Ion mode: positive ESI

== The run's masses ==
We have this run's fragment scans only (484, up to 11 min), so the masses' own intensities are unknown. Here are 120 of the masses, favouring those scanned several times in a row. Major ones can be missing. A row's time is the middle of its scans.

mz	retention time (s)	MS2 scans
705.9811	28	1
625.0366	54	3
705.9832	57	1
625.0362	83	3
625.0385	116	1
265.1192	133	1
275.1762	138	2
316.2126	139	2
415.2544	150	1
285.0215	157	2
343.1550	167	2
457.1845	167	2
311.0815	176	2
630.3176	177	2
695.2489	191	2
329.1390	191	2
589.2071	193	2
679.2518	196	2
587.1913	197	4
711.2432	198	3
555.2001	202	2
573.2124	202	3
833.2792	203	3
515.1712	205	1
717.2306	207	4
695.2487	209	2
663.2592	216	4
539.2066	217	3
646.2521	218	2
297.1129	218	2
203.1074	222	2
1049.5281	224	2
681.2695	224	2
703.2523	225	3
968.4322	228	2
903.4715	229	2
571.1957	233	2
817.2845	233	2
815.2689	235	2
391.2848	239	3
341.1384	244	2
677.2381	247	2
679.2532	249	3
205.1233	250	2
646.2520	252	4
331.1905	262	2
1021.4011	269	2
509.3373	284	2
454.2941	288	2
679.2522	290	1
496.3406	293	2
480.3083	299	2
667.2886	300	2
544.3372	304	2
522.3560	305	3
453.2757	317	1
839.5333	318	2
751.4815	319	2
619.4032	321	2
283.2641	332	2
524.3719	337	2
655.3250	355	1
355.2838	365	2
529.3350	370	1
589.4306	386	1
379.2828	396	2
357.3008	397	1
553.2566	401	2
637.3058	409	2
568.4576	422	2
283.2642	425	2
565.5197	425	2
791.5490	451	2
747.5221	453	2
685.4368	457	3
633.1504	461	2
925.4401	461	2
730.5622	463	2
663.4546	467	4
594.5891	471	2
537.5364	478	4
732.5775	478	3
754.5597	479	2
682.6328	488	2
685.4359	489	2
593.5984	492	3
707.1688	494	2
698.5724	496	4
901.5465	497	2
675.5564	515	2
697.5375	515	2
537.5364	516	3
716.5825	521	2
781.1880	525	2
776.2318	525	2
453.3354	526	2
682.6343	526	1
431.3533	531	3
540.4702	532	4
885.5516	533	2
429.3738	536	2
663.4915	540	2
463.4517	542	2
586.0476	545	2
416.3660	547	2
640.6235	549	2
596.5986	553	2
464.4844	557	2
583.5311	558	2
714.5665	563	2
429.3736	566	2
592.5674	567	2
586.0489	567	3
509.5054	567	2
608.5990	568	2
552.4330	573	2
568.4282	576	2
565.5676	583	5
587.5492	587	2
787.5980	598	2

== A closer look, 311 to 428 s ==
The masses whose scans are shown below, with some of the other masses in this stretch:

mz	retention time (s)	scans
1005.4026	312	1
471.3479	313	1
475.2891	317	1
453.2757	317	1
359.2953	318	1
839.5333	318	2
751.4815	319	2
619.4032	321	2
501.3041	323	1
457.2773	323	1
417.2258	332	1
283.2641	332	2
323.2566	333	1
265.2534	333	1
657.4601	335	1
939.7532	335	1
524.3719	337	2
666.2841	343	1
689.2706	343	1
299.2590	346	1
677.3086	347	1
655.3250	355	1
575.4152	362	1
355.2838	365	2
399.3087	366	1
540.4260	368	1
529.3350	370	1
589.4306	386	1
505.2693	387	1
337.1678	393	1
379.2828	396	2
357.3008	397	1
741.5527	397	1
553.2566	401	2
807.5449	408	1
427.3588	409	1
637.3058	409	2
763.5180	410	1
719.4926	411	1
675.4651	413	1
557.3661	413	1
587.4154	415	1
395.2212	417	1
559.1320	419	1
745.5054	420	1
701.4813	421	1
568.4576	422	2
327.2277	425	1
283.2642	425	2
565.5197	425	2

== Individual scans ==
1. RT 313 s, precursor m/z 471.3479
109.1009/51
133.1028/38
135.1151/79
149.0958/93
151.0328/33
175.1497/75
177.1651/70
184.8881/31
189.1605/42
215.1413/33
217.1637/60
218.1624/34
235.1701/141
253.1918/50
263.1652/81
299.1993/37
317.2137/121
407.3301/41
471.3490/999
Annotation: [M+H]+ of C30H46O4; a weak lead is enoxolone, CC1(C(=O)O)CCC2(C)CCC3(C)C(=CC(=O)C4C5(C)CCC(O)C(C)(C)C5CCC43C)C2C1 or something close to it. (p = 0.59). Class: Prenol lipids.
Fragment ions: m/z 109.1009 C8H13+; m/z 133.1028 C10H13+; m/z 175.1497 C13H19+; m/z 177.1651 C13H21+; m/z 235.1701 C15H23O2+; m/z 263.1652 C16H23O3+; m/z 317.2137 C20H29O3+ (C10H18O lost); m/z 471.3490 C30H47O4+ precursor
Chance of each structure for C30H46O4 [M+H]+: 44% enoxolone, CC1(C(=O)O)CCC2(C)CCC3(C)C(=CC(=O)C4C5(C)CCC(O)C(C)(C)C5CCC43C)C2C1; 11% Obtusilin, CC1CCC2(C(=O)O)CCC3(C)C(=CC(=O)C4C5(C)CCC(O)C(C)(C)C5CCC43C)C2C1C; 8% CC1(C)CCC2(C(=O)O)CCC3(C)C(=CC(=O)C4C5(C)CCC(O)C(C)(C)C5CCC43C)C2C1; 6% CC1(C(=O)O)CCC2(C)CCC3(C)C(C(=O)C=C4C5(C)CCC(O)C(C)(C)C5CCC43C)C2C1; 31% something else

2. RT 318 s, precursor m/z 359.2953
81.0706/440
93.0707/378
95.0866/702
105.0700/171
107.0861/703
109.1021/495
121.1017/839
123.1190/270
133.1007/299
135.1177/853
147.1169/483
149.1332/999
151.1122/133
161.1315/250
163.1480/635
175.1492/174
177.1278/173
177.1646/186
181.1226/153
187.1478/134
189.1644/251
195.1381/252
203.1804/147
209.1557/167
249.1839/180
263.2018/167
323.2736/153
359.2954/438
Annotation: [M+H-H2O]+ of C24H40O3; best candidate, uncertain: Lithocholic acid, CC(CCC(=O)O)C1CCC2C3CCC4CC(O)CCC4(C)C3CCC12C. (p = 0.60).
Fragment ions: m/z 81.0706 C6H9+; m/z 93.0707 C7H9+; m/z 95.0866 C7H11+; m/z 105.0700 C8H9+; m/z 107.0861 C8H11+; m/z 109.1021 C8H13+; m/z 121.1017 C9H13+; m/z 135.1177 C10H15+; m/z 147.1169 C11H15+; m/z 149.1332 C11H17+; m/z 151.1122 C10H15O+; m/z 163.1480 C12H19+ (C12H20O2 lost); m/z 175.1492 C13H19+ (C11H20O2 lost); m/z 177.1278 C12H17O+ (C12H22O lost); m/z 177.1646 C13H21+ (C11H18O2 lost); m/z 181.1226 C11H17O2+ (C13H22 lost); m/z 189.1644 C14H21+ (C10H18O2 lost); m/z 195.1381 C12H19O2+ (C12H20 lost); m/z 203.1804 C15H23+ (C9H16O2 lost); m/z 263.2018 C17H27O2+ (C7H12 lost); m/z 323.2736 C24H35+ (2 H2O lost); m/z 359.2954 C24H39O2+ precursor
Chance of each structure for C24H40O3 [M+H-H2O]+: 60% Lithocholic acid, CC(CCC(=O)O)C1CCC2C3CCC4CC(O)CCC4(C)C3CCC12C; 4% CC(CCC(=O)O)C1CCC2C3CCC4CCCC(O)C4(C)C3CCC12C; 3% 7alpha-Hydroxy-5beta-cholan-24-oic Acid, CC(CCC(=O)O)C1CCC2C3C(O)CC4CCCCC4(C)C3CCC12C; 33% something else

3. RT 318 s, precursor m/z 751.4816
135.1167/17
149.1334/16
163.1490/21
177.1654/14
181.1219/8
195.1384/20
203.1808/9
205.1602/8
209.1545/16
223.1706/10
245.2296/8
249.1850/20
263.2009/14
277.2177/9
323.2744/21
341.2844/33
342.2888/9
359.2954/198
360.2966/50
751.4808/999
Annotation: By mass alone: 163.1490 C12H19+, 149.1334 C11H17+.

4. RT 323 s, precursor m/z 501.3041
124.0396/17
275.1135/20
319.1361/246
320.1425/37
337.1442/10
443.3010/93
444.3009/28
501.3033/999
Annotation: Composition C24H46NaO9+; not identified further. This scan alone may not settle the call.

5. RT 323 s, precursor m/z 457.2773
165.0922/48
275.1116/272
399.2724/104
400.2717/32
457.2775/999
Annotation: Ion C22H42NaO8+, likely [M+Na]+ of C22H42O8; structure open. This scan alone may not settle the call. (p = 0.70).
Fragment ions: m/z 165.0922 C10H13O2+; m/z 275.1116 C10H20NaO7+ (C12H22O lost); m/z 399.2724 C20H40NaO6+ (C2H2O2 lost); m/z 457.2775 C22H42NaO8+ precursor
Chance of each structure for C22H42O8 [M+Na]+: 43% CCCCCCCCCCCC(=O)OCCOCCOCCOCCOCC(=O)O; 57% something else

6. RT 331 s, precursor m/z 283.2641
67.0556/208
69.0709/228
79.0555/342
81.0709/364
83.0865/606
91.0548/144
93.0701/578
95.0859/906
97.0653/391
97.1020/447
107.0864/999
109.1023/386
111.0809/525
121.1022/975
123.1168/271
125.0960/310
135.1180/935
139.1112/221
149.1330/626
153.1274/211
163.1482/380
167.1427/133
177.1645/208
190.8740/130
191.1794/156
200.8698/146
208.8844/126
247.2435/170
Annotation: Composition C18H35O2+; not identified further. (p = 1.00).
Fragment ions: m/z 69.0709 C5H9+; m/z 79.0555 C6H7+; m/z 81.0709 C6H9+; m/z 83.0865 C6H11+; m/z 91.0548 C7H7+; m/z 93.0701 C7H9+; m/z 95.0859 C7H11+ (C11H24O2 lost); m/z 97.0653 C6H9O+ (C12H26O lost); m/z 97.1020 C7H13+ (C11H22O2 lost); m/z 107.0864 C8H11+; m/z 109.1023 C8H13+ (C10H22O2 lost); m/z 111.0809 C7H11O+ (C11H24O lost); m/z 121.1022 C9H13+; m/z 123.1168 C9H15+ (C9H20O2 lost); m/z 125.0960 C8H13O+ (C10H22O lost); m/z 135.1180 C10H15+; m/z 149.1330 C11H17+; m/z 153.1274 C10H17O+ (C8H18O lost); m/z 247.2435 C18H31+ (2 H2O lost)

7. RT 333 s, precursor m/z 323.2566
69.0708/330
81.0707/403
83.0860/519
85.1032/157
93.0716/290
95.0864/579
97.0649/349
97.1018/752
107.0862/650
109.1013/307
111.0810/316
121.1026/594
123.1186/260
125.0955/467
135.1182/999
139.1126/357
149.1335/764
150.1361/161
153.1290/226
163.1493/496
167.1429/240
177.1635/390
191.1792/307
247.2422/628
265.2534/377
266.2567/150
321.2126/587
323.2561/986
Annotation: Tentative composition C18H36NaO3+. (p = 0.75).
Fragment ions: m/z 69.0708 C5H9+; m/z 81.0707 C6H9+; m/z 83.0860 C6H11+; m/z 95.0864 C7H11+; m/z 97.0649 C6H9O+; m/z 97.1018 C7H13+; m/z 107.0862 C8H11+; m/z 109.1013 C8H13+; m/z 111.0810 C7H11O+; m/z 121.1026 C9H13+; m/z 135.1182 C10H15+; m/z 139.1126 C9H15O+; m/z 149.1335 C11H17+; m/z 153.1290 C10H17O+; m/z 163.1493 C12H19+; m/z 167.1429 C11H19O+; m/z 247.2422 C18H31+; m/z 265.2534 C18H33O+; m/z 323.2561 C18H36NaO3+ precursor
Chance of each structure for C18H36O3 [M+Na]+: 24% 18-hydroxyoctadecanoic acid, O=C(O)CCCCCCCCCCCCCCCCCO; 11% 10(S)-Hydroxyoctadecanoic acid, CCCCCCCCC(O)CCCCCCCCC(=O)O; 4% 9-hydroxy-octadecanoate, CCCCCCCCCC(O)CCCCCCCC(=O)O; 4% 11-Hydroxystearic acid, CCCCCCCC(O)CCCCCCCCCC(=O)O; 57% something else

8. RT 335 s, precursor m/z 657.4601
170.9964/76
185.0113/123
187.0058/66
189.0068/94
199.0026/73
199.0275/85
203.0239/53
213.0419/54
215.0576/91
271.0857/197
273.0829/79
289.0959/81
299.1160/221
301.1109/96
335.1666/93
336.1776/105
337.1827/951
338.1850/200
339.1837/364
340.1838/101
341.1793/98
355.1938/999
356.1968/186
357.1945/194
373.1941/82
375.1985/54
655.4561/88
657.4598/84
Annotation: Candidate ion formulas, none certain: C35H66N2O7P+, score 0.09.

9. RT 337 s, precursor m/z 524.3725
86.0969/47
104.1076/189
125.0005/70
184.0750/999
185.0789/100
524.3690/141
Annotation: Level 3: LPC 18:0 | C26H54NO7P | [M+H]+. Branching and the place of the chain on the backbone are not determined.
Fragment ions: m/z 86.0969 C5H12N+; m/z 104.1076 C5H14NO+; m/z 125.0005 C2H6O4P+; m/z 184.0750 C5H15NO4P+; m/z 524.3690 C26H55NO7P+ precursor

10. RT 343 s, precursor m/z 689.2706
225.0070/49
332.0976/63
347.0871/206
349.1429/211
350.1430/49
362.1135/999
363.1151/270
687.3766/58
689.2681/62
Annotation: Candidate ion formulas, none certain: C35H42N2NaO11+, score 0.17.

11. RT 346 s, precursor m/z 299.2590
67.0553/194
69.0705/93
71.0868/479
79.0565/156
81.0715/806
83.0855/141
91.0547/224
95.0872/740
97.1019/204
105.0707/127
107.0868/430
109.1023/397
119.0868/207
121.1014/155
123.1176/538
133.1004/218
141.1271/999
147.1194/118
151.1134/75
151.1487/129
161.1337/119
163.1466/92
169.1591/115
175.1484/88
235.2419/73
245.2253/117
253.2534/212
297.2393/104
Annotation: [M+H]+ of C18H34O3; best candidate, uncertain: 10-Oxooctadecanoic acid, CCCCCCCCC(=O)CCCCCCCCC(=O)O. (p = 0.65).
Fragment ions: m/z 67.0553 C5H7+; m/z 69.0705 C5H9+; m/z 71.0868 C5H11+; m/z 83.0855 C6H11+; m/z 91.0547 C7H7+; m/z 97.1019 C7H13+; m/z 105.0707 C8H9+; m/z 107.0868 C8H11+; m/z 109.1023 C8H13+ (C10H22O3 lost); m/z 119.0868 C9H11+; m/z 121.1014 C9H13+; m/z 123.1176 C9H15+ (C9H20O3 lost); m/z 141.1271 C9H17O+ (C9H18O2 lost); m/z 151.1134 C10H15O+; m/z 151.1487 C11H19+ (C7H16O3 lost); m/z 161.1337 C12H17+; m/z 169.1591 C11H21O+ (C7H14O2 lost); m/z 253.2534 C17H33O+ (CH2O2 lost)
Chance of each structure for C18H34O3 [M+H]+: 65% 10-Oxooctadecanoic acid, CCCCCCCCC(=O)CCCCCCCCC(=O)O; 35% something else

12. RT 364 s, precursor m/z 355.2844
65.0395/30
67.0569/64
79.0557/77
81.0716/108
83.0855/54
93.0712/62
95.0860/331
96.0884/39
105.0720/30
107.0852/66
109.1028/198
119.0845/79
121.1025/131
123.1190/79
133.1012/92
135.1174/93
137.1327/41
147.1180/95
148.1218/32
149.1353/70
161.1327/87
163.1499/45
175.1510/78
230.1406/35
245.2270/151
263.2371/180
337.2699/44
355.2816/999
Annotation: By mass alone: 147.1180 C11H15+, 137.1327 C10H17+, 135.1174 C10H15+, 133.1012 C10H13+, 121.1025 C9H13+, 95.0860 C7H11+, 83.0855 C6H11+, 65.0395 C5H5+.

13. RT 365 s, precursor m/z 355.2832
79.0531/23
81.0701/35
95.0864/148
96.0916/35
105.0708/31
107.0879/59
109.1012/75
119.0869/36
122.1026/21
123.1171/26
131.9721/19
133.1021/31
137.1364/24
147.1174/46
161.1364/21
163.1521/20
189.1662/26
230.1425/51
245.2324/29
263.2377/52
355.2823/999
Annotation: By mass alone: 147.1174 C11H15+, 133.1021 C10H13+, 123.1171 C9H15+, 109.1012 C8H13+, 105.0708 C8H9+, 95.0864 C7H11+, 81.0701 C6H9+.

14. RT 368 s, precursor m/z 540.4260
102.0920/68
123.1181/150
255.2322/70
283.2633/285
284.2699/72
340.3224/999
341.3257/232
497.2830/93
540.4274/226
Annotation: Ion C31H58NO6+, likely [M+H]+ of C31H57NO6; structure open. (p = 0.81).
Fragment ions: m/z 102.0920 C5H12NO+; m/z 123.1181 C9H15+; m/z 255.2322 C16H31O2+; m/z 283.2633 C18H35O2+; m/z 340.3224 C21H42NO2+; m/z 540.4274 C31H58NO6+ precursor
Chance of each structure for C31H57NO6 [M+H]+: 23% CCCCCCCCCCCCCCCC(=O)OCCN1C(C)(C)CC(OC(=O)CCC(=O)O)CC1(C)C (in silico); 77% something else

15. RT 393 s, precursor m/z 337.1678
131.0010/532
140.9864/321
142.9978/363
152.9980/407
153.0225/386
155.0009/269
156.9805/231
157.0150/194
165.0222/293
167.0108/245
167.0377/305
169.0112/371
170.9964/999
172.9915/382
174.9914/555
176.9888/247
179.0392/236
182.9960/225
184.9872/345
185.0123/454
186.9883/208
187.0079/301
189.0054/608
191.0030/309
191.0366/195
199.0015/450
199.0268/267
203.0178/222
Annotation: Likely metal adduct ion. (p = 0.71)

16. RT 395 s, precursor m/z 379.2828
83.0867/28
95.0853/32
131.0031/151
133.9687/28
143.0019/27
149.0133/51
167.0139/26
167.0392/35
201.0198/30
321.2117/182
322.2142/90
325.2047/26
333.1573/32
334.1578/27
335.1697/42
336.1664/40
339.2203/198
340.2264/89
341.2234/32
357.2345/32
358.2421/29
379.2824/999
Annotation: Composition C21H40NaO4+; not identified further. Another ion of the same compound would help confirm this.

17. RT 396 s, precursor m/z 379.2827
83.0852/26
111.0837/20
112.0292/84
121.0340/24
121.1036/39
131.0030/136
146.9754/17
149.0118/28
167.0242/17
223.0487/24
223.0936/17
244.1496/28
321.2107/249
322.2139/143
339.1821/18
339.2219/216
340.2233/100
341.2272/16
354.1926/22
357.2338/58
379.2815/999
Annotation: Composition C21H40NaO4+; not identified further. Another ion of the same compound would help confirm this.

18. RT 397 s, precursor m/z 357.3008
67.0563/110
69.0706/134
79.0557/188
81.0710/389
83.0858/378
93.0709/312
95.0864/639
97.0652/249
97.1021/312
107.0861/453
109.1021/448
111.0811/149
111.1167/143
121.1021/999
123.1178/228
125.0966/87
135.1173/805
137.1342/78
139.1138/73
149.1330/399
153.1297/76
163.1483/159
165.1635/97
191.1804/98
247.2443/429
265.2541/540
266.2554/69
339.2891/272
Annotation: [M+H]+ of MG 18:1, C21H40O4; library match, given at the level the spectrum supports.
Fragment ions: m/z 81.0710 C6H9+; m/z 83.0858 C6H11+; m/z 93.0709 C7H9+; m/z 95.0864 C7H11+; m/z 97.0652 C6H9O+; m/z 97.1021 C7H13+; m/z 107.0861 C8H11+; m/z 109.1021 C8H13+; m/z 111.0811 C7H11O+; m/z 111.1167 C8H15+; m/z 121.1021 C9H13+; m/z 123.1178 C9H15+; m/z 125.0966 C8H13O+; m/z 135.1173 C10H15+; m/z 149.1330 C11H17+; m/z 163.1483 C12H19+; m/z 191.1804 C14H23+; m/z 247.2443 C18H31+; m/z 265.2541 C18H33O+ (C3H8O3 lost)

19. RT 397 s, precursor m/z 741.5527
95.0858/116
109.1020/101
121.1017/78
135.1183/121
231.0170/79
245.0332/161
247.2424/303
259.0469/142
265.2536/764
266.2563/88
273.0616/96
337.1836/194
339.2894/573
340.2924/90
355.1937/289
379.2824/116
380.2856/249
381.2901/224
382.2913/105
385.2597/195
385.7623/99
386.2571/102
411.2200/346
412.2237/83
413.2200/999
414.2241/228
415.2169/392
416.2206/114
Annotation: By mass alone: 121.1017 C9H13+, 109.1020 C8H13+, 95.0858 C7H11+.

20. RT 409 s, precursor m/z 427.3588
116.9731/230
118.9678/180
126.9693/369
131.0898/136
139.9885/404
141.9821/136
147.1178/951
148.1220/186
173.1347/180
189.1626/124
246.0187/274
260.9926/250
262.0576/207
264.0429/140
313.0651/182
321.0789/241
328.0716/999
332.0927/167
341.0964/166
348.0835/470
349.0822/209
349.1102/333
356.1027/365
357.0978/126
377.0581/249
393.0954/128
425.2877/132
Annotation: Composition C29H47O2+; not identified further. This scan alone may not settle the call. Some main peaks are unassigned, so the spectrum may be mixed.

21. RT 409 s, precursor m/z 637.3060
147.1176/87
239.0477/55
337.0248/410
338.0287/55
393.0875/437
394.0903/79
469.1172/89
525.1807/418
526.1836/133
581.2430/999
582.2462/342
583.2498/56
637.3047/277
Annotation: Tentative composition C33H51O8P2+. (p = 0.58).
Fragment ions: m/z 147.1176 C11H15+; m/z 239.0477 C11H12O4P+; m/z 337.0248 C11H15O8P2+; m/z 393.0875 C15H23O8P2+; m/z 525.1807 C25H35O8P2+ (C8H16 lost); m/z 581.2430 C29H43O8P2+ (C4H8 lost); m/z 637.3047 C33H51O8P2+ precursor

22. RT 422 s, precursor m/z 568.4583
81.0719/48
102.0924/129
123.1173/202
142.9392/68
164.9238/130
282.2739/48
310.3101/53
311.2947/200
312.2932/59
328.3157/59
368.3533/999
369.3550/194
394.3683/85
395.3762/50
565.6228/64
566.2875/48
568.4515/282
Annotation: Ion C33H62NO6+, likely [M+H]+ of C33H61NO6; structure open. (p = 0.83).
Fragment ions: m/z 102.0924 C5H12NO+; m/z 123.1173 C9H15+; m/z 311.2947 C20H39O2+; m/z 368.3533 C23H46NO2+; m/z 394.3683 C25H48NO2+ (C8H14O4 lost)
Chance of each structure for C33H61NO6 [M+H]+: 21% CCCCCCCCCCCCCCCCCC(=O)OCCN1C(C)(C)CC(OC(=O)CCC(=O)O)CC1(C)C (in silico); 79% something else

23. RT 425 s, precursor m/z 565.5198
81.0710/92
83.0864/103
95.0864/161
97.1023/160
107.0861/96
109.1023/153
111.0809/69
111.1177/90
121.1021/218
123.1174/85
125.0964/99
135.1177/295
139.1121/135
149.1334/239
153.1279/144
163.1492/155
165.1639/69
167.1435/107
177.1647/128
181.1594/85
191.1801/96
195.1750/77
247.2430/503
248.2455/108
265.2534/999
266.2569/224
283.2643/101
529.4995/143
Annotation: Composition C36H69O4+; not identified further. (p = 1.00).
Fragment ions: m/z 81.0710 C6H9+; m/z 83.0864 C6H11+; m/z 95.0864 C7H11+; m/z 97.1023 C7H13+; m/z 107.0861 C8H11+; m/z 109.1023 C8H13+; m/z 111.0809 C7H11O+; m/z 111.1177 C8H15+; m/z 121.1021 C9H13+; m/z 123.1174 C9H15+; m/z 125.0964 C8H13O+; m/z 135.1177 C10H15+; m/z 139.1121 C9H15O+; m/z 149.1334 C11H17+; m/z 153.1279 C10H17O+; m/z 163.1492 C12H19+; m/z 165.1639 C12H21+; m/z 167.1435 C11H19O+; m/z 177.1647 C13H21+; m/z 181.1594 C12H21O+; m/z 191.1801 C14H23+; m/z 195.1750 C13H23O+; m/z 247.2430 C18H31+; m/z 265.2534 C18H33O+; m/z 283.2643 C18H35O2+; m/z 529.4995 C36H65O2+ (2 H2O lost)

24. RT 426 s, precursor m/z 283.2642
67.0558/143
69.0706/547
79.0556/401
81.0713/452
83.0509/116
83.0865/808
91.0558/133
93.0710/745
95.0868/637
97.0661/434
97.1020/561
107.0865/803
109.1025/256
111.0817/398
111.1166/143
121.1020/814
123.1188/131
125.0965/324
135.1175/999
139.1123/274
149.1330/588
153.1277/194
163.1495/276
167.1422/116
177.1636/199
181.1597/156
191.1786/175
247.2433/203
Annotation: Ion C18H35O2+, likely [M+H]+ of C18H34O2; structure open. (p = 0.86).
Fragment ions: m/z 69.0706 C5H9+; m/z 83.0865 C6H11+; m/z 93.0710 C7H9+; m/z 95.0868 C7H11+ (C11H24O2 lost); m/z 97.0661 C6H9O+ (C12H26O lost); m/z 97.1020 C7H13+ (C11H22O2 lost); m/z 107.0865 C8H11+; m/z 109.1025 C8H13+ (C10H22O2 lost); m/z 111.0817 C7H11O+ (C11H24O lost); m/z 111.1166 C8H15+ (C10H20O2 lost); m/z 121.1020 C9H13+; m/z 125.0965 C8H13O+ (C10H22O lost); m/z 135.1175 C10H15+; m/z 139.1123 C9H15O+ (C9H20O lost); m/z 149.1330 C11H17+; m/z 153.1277 C10H17O+ (C8H18O lost); m/z 181.1597 C12H21O+ (C6H14O lost); m/z 247.2433 C18H31+ (2 H2O lost)

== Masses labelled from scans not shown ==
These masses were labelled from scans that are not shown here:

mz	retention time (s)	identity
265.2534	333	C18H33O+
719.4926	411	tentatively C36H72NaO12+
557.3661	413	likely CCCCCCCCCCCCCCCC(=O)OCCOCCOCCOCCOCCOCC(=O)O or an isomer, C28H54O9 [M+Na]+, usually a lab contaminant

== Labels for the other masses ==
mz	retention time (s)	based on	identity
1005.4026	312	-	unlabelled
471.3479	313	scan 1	tentatively enoxolone or an isomer, C30H46O4 [M+H]+
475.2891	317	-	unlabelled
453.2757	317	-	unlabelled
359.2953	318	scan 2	tentatively Lithocholic acid, C24H40O3 [M+H-H2O]+
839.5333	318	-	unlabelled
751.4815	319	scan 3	unlabelled
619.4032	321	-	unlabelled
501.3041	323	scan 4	probably C24H46NaO9+
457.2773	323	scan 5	probably C22H42O8 [M+Na]+
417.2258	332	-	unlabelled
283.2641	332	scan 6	C18H35O2+
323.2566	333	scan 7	tentatively C18H36NaO3+
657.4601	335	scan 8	unlabelled
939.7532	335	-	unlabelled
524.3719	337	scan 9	LPC 18:0, C26H54NO7P [M+H]+
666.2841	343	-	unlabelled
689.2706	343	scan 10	unlabelled
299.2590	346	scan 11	tentatively 10-Oxooctadecanoic acid, C18H34O3 [M+H]+
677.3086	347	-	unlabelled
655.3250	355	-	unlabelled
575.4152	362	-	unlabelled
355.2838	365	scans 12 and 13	unlabelled
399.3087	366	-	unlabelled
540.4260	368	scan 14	probably C31H57NO6 [M+H]+
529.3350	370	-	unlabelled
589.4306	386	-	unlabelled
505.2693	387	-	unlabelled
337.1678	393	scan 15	probably a metal adduct ion
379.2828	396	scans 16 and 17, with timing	probably [M+Na]+ of the molecule that gives 357.3008 (putatively MG 18:1)
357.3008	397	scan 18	putatively MG 18:1, C21H40O4 [M+H]+
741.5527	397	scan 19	unlabelled
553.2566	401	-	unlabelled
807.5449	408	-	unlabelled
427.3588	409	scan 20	probably C29H47O2+ (the spectrum may be mixed)
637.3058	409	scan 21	tentatively C33H51O8P2+
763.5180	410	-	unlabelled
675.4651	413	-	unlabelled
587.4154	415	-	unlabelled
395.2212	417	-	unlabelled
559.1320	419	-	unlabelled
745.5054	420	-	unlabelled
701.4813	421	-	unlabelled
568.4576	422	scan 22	probably C33H61NO6 [M+H]+
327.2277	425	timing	probably [M+2Na-H]+ of the molecule that gives 283.2642 (C18H34O2)
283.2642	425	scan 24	probably C18H34O2 [M+H]+
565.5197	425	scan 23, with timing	probably [2M+H]+ of the molecule that gives 283.2642 (C18H34O2)

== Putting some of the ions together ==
- At 397 s, 2 masses probably come from one molecule, putatively MG 18:1 (C21H40O4): 357.3008 [M+H]+ and 379.2828 [M+Na]+.
- At 425 s, 3 masses probably come from one molecule, C18H34O2: 283.2642 [M+H]+, 327.2277 [M+2Na-H]+ and 565.5197 [2M+H]+.